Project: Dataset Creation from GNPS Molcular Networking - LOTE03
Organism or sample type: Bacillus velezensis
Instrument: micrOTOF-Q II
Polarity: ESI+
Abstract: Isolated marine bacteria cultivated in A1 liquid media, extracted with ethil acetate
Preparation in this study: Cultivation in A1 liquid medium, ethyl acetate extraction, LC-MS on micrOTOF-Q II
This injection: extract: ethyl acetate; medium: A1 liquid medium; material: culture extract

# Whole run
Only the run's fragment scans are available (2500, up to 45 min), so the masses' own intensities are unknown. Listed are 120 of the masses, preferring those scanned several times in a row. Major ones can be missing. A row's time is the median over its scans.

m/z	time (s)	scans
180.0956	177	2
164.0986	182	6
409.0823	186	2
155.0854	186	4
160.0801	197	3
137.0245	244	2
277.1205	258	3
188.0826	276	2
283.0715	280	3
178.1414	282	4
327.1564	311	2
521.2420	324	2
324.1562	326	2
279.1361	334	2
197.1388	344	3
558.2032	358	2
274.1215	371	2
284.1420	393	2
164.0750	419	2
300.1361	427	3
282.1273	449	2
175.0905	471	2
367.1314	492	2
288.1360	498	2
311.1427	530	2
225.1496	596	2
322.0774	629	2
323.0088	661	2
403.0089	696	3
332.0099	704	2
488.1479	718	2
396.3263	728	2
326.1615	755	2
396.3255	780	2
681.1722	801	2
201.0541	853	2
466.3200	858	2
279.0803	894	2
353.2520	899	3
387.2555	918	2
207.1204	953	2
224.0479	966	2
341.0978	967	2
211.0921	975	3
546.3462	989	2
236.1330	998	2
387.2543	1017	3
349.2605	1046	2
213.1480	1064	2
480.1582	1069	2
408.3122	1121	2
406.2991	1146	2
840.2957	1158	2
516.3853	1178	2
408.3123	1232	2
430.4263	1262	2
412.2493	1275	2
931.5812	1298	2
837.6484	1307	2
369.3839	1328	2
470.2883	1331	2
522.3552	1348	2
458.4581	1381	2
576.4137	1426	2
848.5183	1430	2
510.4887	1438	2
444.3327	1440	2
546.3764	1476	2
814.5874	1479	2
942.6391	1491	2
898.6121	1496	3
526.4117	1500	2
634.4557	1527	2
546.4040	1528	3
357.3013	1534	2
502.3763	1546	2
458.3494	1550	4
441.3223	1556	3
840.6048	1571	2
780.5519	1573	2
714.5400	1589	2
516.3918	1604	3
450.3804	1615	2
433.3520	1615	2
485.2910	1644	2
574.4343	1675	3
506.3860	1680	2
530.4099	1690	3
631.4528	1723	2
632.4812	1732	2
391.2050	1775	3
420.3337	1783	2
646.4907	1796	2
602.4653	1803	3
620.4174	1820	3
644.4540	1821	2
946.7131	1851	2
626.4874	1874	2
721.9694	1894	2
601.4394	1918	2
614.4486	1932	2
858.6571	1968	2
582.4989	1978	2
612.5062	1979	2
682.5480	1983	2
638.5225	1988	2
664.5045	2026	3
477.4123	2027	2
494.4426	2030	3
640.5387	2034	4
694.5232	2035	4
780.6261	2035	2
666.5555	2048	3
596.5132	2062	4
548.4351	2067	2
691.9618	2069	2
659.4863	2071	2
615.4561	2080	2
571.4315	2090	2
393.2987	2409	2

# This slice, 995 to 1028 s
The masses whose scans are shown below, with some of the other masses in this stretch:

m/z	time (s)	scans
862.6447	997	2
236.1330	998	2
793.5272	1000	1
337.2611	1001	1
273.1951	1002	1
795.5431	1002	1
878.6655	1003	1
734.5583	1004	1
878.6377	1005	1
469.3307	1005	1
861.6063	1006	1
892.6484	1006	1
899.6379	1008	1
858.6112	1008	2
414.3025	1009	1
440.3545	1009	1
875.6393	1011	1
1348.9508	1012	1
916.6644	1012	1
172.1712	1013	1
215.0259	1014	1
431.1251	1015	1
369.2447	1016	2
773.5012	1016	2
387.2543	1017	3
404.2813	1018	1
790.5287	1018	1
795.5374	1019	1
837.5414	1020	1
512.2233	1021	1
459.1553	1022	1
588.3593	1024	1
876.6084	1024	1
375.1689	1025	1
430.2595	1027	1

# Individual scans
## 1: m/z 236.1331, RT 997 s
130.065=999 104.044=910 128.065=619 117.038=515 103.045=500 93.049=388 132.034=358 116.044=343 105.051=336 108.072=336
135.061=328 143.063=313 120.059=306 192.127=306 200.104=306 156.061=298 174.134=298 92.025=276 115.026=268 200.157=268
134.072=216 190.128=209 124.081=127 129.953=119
Mass differences fit HCl to 200.157, CH2O2 to 190.128. Fragments with one fitting formula: 174.134 C6H16N5O+. No formula scored well. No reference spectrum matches.

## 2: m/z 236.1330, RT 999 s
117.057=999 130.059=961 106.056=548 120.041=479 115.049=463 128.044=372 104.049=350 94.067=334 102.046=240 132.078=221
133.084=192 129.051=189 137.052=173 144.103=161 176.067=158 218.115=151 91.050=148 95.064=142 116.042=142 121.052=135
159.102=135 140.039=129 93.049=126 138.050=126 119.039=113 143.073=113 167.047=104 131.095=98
Fragments with one fitting formula: 144.103 C7H14NO2+, 115.049 C4H7N2O2+. No formula scored well. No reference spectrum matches.

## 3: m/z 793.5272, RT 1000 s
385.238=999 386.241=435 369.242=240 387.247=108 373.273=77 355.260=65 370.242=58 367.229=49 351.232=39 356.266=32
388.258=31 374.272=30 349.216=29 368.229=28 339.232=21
Tentative composition C48H73O9+. Confidence 0.51.
Structure candidates for C48H72O9 [M+H]+, most likely first:
- 34% CC(CCC(=O)OC1CCC2(C)C(C1)CC(O)C1C2CC(O)C2(C)C(C(C)CCC(=O)O)CCC12)C1CCC2C3C(=O)CC4CC(=O)CCC4(C)C3CC(=O)C12C
- 66% other
Annotated peaks:
- 385.238 C24H33O4+
- 373.273 C24H37O3+
- 369.242 C24H33O3+
- 367.229 C24H31O3+

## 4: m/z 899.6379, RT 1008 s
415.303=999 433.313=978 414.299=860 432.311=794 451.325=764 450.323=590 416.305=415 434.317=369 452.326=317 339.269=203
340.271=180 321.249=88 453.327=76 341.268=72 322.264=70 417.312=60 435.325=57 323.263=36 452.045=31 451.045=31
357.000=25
Ion formula C52H87N2O10+; adduct and structure open. Confidence 1.00. Class: Steroids and steroid derivatives.
Annotated peaks:
- 451.325 C23H47O8+
- 450.323 C26H44NO5+
- 432.311 C26H42NO4+
- 417.312 C25H41N2O3+
- 341.268 C20H37O4+
- 339.269 C24H35O+

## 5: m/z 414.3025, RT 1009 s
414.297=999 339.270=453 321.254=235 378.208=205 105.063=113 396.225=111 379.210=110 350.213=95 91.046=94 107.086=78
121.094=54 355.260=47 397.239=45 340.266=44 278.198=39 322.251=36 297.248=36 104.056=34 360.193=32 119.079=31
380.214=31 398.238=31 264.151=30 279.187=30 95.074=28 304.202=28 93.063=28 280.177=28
Ion formula C26H40NO3+; adduct and structure open. Possibly formed in the source.

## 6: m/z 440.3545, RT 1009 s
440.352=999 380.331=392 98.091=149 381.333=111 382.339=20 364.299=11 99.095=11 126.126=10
Ion C29H46NO2+, likely [M+H]+ of C29H45NO2; structure open. Confidence 0.98.
Structure candidates for C29H45NO2 [M+H]+, most likely first:
- 10% CC(=O)OC1CCC2(C)C(=CCC3C2CCC2(C)C3CC3C2C(C)C2CCC(C)CN23)C1
- 3% CC(=O)OC1CC2C3CC=C4CC=CCC4(C)C3CCC2(C)C1C(C)C1CCC(C)CN1 (in silico)
- 87% other
Annotated peaks:
- 440.352 C29H46NO2+ (precursor)
- 380.331 C27H42N+ (C2H4O2 lost)

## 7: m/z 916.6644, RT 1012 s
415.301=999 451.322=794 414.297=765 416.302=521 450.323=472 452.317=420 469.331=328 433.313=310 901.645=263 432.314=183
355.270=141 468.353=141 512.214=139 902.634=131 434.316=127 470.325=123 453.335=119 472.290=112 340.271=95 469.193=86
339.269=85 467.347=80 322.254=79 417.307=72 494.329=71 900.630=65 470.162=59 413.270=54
Ion formula C52H90N3O10+; adduct and structure open. This ion alone may not settle the call. Confidence 0.95.
Annotated peaks:
- 901.645 C51H87N3O10+•
- 900.630 C51H86N3O10+ (CH4 lost)
- 468.353 C23H50NO8+
- 467.347 C26H47N2O5+
- 452.317 C29H42NO3+
- 451.322 C30H43O3+
- 450.323 C26H44NO5+
- 433.313 C30H41O2+
- 416.302 C22H42NO6+
- 415.301 C30H39O+
- 414.297 C21H40N3O5+
- 413.270 C26H37O4+
- 339.269 C24H35O+
- 322.254 C23H32N+

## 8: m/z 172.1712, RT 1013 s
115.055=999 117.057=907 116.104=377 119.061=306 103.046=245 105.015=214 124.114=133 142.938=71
Tentative composition C10H22NO+. A better scan would help confirm this. Some main peaks are unassigned, so the spectrum may be mixed.

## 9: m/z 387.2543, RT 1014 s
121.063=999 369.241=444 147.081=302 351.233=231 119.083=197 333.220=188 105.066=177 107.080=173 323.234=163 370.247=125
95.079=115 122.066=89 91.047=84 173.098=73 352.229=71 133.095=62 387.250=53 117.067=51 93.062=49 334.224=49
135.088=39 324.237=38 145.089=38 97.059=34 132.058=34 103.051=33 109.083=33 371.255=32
Tentative composition C24H35O4+. This ion alone may not settle the call. Some main peaks are unassigned, so the spectrum may be mixed.

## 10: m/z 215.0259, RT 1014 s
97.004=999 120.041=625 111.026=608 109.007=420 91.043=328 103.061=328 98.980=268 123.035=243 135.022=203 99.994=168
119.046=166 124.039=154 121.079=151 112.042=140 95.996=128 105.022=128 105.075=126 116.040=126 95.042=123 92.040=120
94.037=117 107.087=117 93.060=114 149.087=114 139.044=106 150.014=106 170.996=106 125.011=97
No formula scored well. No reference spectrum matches.

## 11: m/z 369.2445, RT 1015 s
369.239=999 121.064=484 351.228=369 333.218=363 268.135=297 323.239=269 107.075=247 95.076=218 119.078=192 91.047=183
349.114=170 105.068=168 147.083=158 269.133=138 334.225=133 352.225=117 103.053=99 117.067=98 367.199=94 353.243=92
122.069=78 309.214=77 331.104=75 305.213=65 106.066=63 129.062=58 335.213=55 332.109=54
Mass differences fit CH2O2 to 323.239. Fragments with one fitting formula: 106.066 C7H8N+. No formula scored well. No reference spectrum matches.

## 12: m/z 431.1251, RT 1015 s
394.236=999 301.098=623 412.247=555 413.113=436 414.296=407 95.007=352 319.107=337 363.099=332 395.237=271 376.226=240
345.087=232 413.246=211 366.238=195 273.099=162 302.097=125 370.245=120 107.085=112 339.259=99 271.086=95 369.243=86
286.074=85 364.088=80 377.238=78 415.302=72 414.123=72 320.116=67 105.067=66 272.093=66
Mass differences fit H2O to 413.113. Fragments with one fitting formula: 107.085 C8H11+. No formula scored well. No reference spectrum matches.

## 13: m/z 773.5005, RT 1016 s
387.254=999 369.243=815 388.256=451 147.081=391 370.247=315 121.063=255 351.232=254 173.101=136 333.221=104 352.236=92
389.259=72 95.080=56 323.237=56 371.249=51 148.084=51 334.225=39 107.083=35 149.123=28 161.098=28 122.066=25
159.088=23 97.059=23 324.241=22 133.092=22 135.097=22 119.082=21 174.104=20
Ion formula C48H69O8+; adduct and structure open. Confidence 0.93. Class: Steroids and steroid derivatives.
Annotated peaks:
- 387.254 C24H35O4+
- 369.243 C24H33O3+
- 351.232 C24H31O2+
- 333.221 C24H29O+
- 323.237 C23H31O+
- 147.081 C10H11O+

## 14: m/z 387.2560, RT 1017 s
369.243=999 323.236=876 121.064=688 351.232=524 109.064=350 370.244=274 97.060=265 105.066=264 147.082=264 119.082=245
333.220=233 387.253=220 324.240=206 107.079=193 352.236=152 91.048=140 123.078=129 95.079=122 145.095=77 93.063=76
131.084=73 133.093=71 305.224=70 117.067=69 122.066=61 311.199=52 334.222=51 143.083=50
Ion formula C24H35O4+; adduct and structure open. Confidence 0.99.
Annotated peaks:
- 387.253 C24H35O4+ (precursor)
- 369.243 C24H33O3+ (H2O lost)
- 351.232 C24H31O2+ (2 H2O lost)
- 333.220 C24H29O+ (3 H2O lost)
- 323.236 C23H31O+ (CH2O2 + H2O lost)
- 311.199 C21H27O2+ (C3H8O2 lost)
- 147.082 C10H11O+
- 121.064 C8H9O+
- 109.064 C7H9O+

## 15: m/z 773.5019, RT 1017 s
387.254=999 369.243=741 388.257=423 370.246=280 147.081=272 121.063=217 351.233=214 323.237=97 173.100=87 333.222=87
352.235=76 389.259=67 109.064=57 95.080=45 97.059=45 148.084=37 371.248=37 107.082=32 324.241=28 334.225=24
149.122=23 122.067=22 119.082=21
Ion formula C48H69O8+; adduct and structure open. Confidence 0.93. Class: Steroids and steroid derivatives.
Annotated peaks:
- 387.254 C24H35O4+
- 369.243 C24H33O3+
- 351.233 C24H31O2+
- 333.222 C24H29O+
- 323.237 C23H31O+
- 147.081 C10H11O+
- 109.064 C7H9O+

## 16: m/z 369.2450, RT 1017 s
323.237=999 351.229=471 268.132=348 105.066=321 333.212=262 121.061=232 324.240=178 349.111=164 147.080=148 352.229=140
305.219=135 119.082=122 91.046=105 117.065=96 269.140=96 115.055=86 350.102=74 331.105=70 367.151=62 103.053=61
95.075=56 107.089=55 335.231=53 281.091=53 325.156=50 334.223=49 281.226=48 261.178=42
Mass differences fit CH2O2 to 323.237. Fragments with one fitting formula: 117.065 C4H9N2O2+, 115.055 C9H7+, 105.066 C3H9N2O2+. No formula scored well. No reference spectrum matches.

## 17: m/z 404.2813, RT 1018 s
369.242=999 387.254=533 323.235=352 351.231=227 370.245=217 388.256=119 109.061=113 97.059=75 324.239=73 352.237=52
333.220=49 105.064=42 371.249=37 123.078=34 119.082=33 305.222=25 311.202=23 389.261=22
Ion C24H38NO4+, likely [M+NH4]+ of C24H34O4; structure open. Confidence 0.94. Class: Steroids and steroid derivatives.
Structure candidates for C24H34O4 [M+NH4]+, most likely first:
- 18% 3,12-Dioxo-5beta-chol-14-en-24-oic Acid, CC(CCC(=O)O)C1CC=C2C3CCC4CC(=O)CCC4(C)C3CC(=O)C21C
- 82% other
Annotated peaks:
- 387.254 C24H35O4+ (NH3 lost)
- 369.242 C24H33O3+ (H2O + NH3 lost)
- 351.231 C24H31O2+ (2 H2O + NH3 lost)
- 333.220 C24H29O+
- 323.235 C23H31O+

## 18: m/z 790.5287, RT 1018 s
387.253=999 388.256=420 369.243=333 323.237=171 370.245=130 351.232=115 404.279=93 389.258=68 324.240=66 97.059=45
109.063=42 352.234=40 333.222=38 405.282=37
Elutes with scan 17, and the two masses fit one molecule, C24H34O4, as [M+NH4]+ there and [2M+NH4]+ here. The ion is then C48H72NO8+.
Annotated peaks:
- 404.279 C24H38NO4+
- 387.253 C24H35O4+
- 369.243 C24H33O3+
- 351.232 C24H31O2+
- 323.237 C23H31O+

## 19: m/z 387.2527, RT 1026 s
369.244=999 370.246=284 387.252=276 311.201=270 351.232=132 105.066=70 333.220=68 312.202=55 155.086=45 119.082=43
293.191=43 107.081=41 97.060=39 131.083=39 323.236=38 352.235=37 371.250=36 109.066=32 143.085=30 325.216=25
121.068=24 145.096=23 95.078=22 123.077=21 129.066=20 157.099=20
Appears at about the same time as scan 17, and the two masses fit one molecule, C24H34O4, as [M+NH4]+ there and [M+H]+ here. So this ion is probably C24H35O4+.
Annotated peaks:
- 387.252 C24H35O4+ (precursor)
- 369.244 C24H33O3+ (H2O lost)
- 351.232 C24H31O2+ (2 H2O lost)
- 333.220 C24H29O+ (3 H2O lost)
- 311.201 C21H27O2+ (C3H8O2 lost)
- 293.191 C21H25O+
- 155.086 C12H11+

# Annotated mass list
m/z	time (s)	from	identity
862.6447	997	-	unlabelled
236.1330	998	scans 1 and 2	unlabelled
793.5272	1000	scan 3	tentatively C48H73O9+
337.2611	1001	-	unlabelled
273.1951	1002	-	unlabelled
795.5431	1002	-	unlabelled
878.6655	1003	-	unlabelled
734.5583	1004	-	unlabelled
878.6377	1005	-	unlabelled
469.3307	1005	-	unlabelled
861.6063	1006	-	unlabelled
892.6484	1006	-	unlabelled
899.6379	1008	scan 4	C52H87N2O10+
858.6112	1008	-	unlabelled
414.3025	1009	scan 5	probably C26H40NO3+
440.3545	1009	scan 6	probably C29H45NO2 [M+H]+
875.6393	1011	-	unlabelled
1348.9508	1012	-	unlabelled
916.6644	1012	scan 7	probably C52H90N3O10+
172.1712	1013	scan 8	tentatively C10H22NO+ (the spectrum may be mixed)
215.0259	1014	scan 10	unlabelled
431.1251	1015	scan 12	unlabelled
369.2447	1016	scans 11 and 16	unlabelled
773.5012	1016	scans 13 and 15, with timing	probably [2M+H]+ of the molecule that gives 404.2813 (C24H34O4)
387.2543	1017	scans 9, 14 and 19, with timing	probably [M+H]+ of the molecule that gives 404.2813 (C24H34O4)
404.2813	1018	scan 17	probably C24H34O4 [M+NH4]+
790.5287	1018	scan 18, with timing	probably [2M+NH4]+ of the molecule that gives 404.2813 (C24H34O4)
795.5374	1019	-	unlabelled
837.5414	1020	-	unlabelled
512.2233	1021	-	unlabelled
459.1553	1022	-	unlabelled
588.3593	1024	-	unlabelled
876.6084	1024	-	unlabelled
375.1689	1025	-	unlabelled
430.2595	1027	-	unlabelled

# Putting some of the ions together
- At 1018 s, 4 masses probably come from one molecule, C24H34O4: 404.2813 [M+NH4]+, 387.2543 [M+H]+, 773.5012 [2M+H]+ and 790.5287 [2M+NH4]+.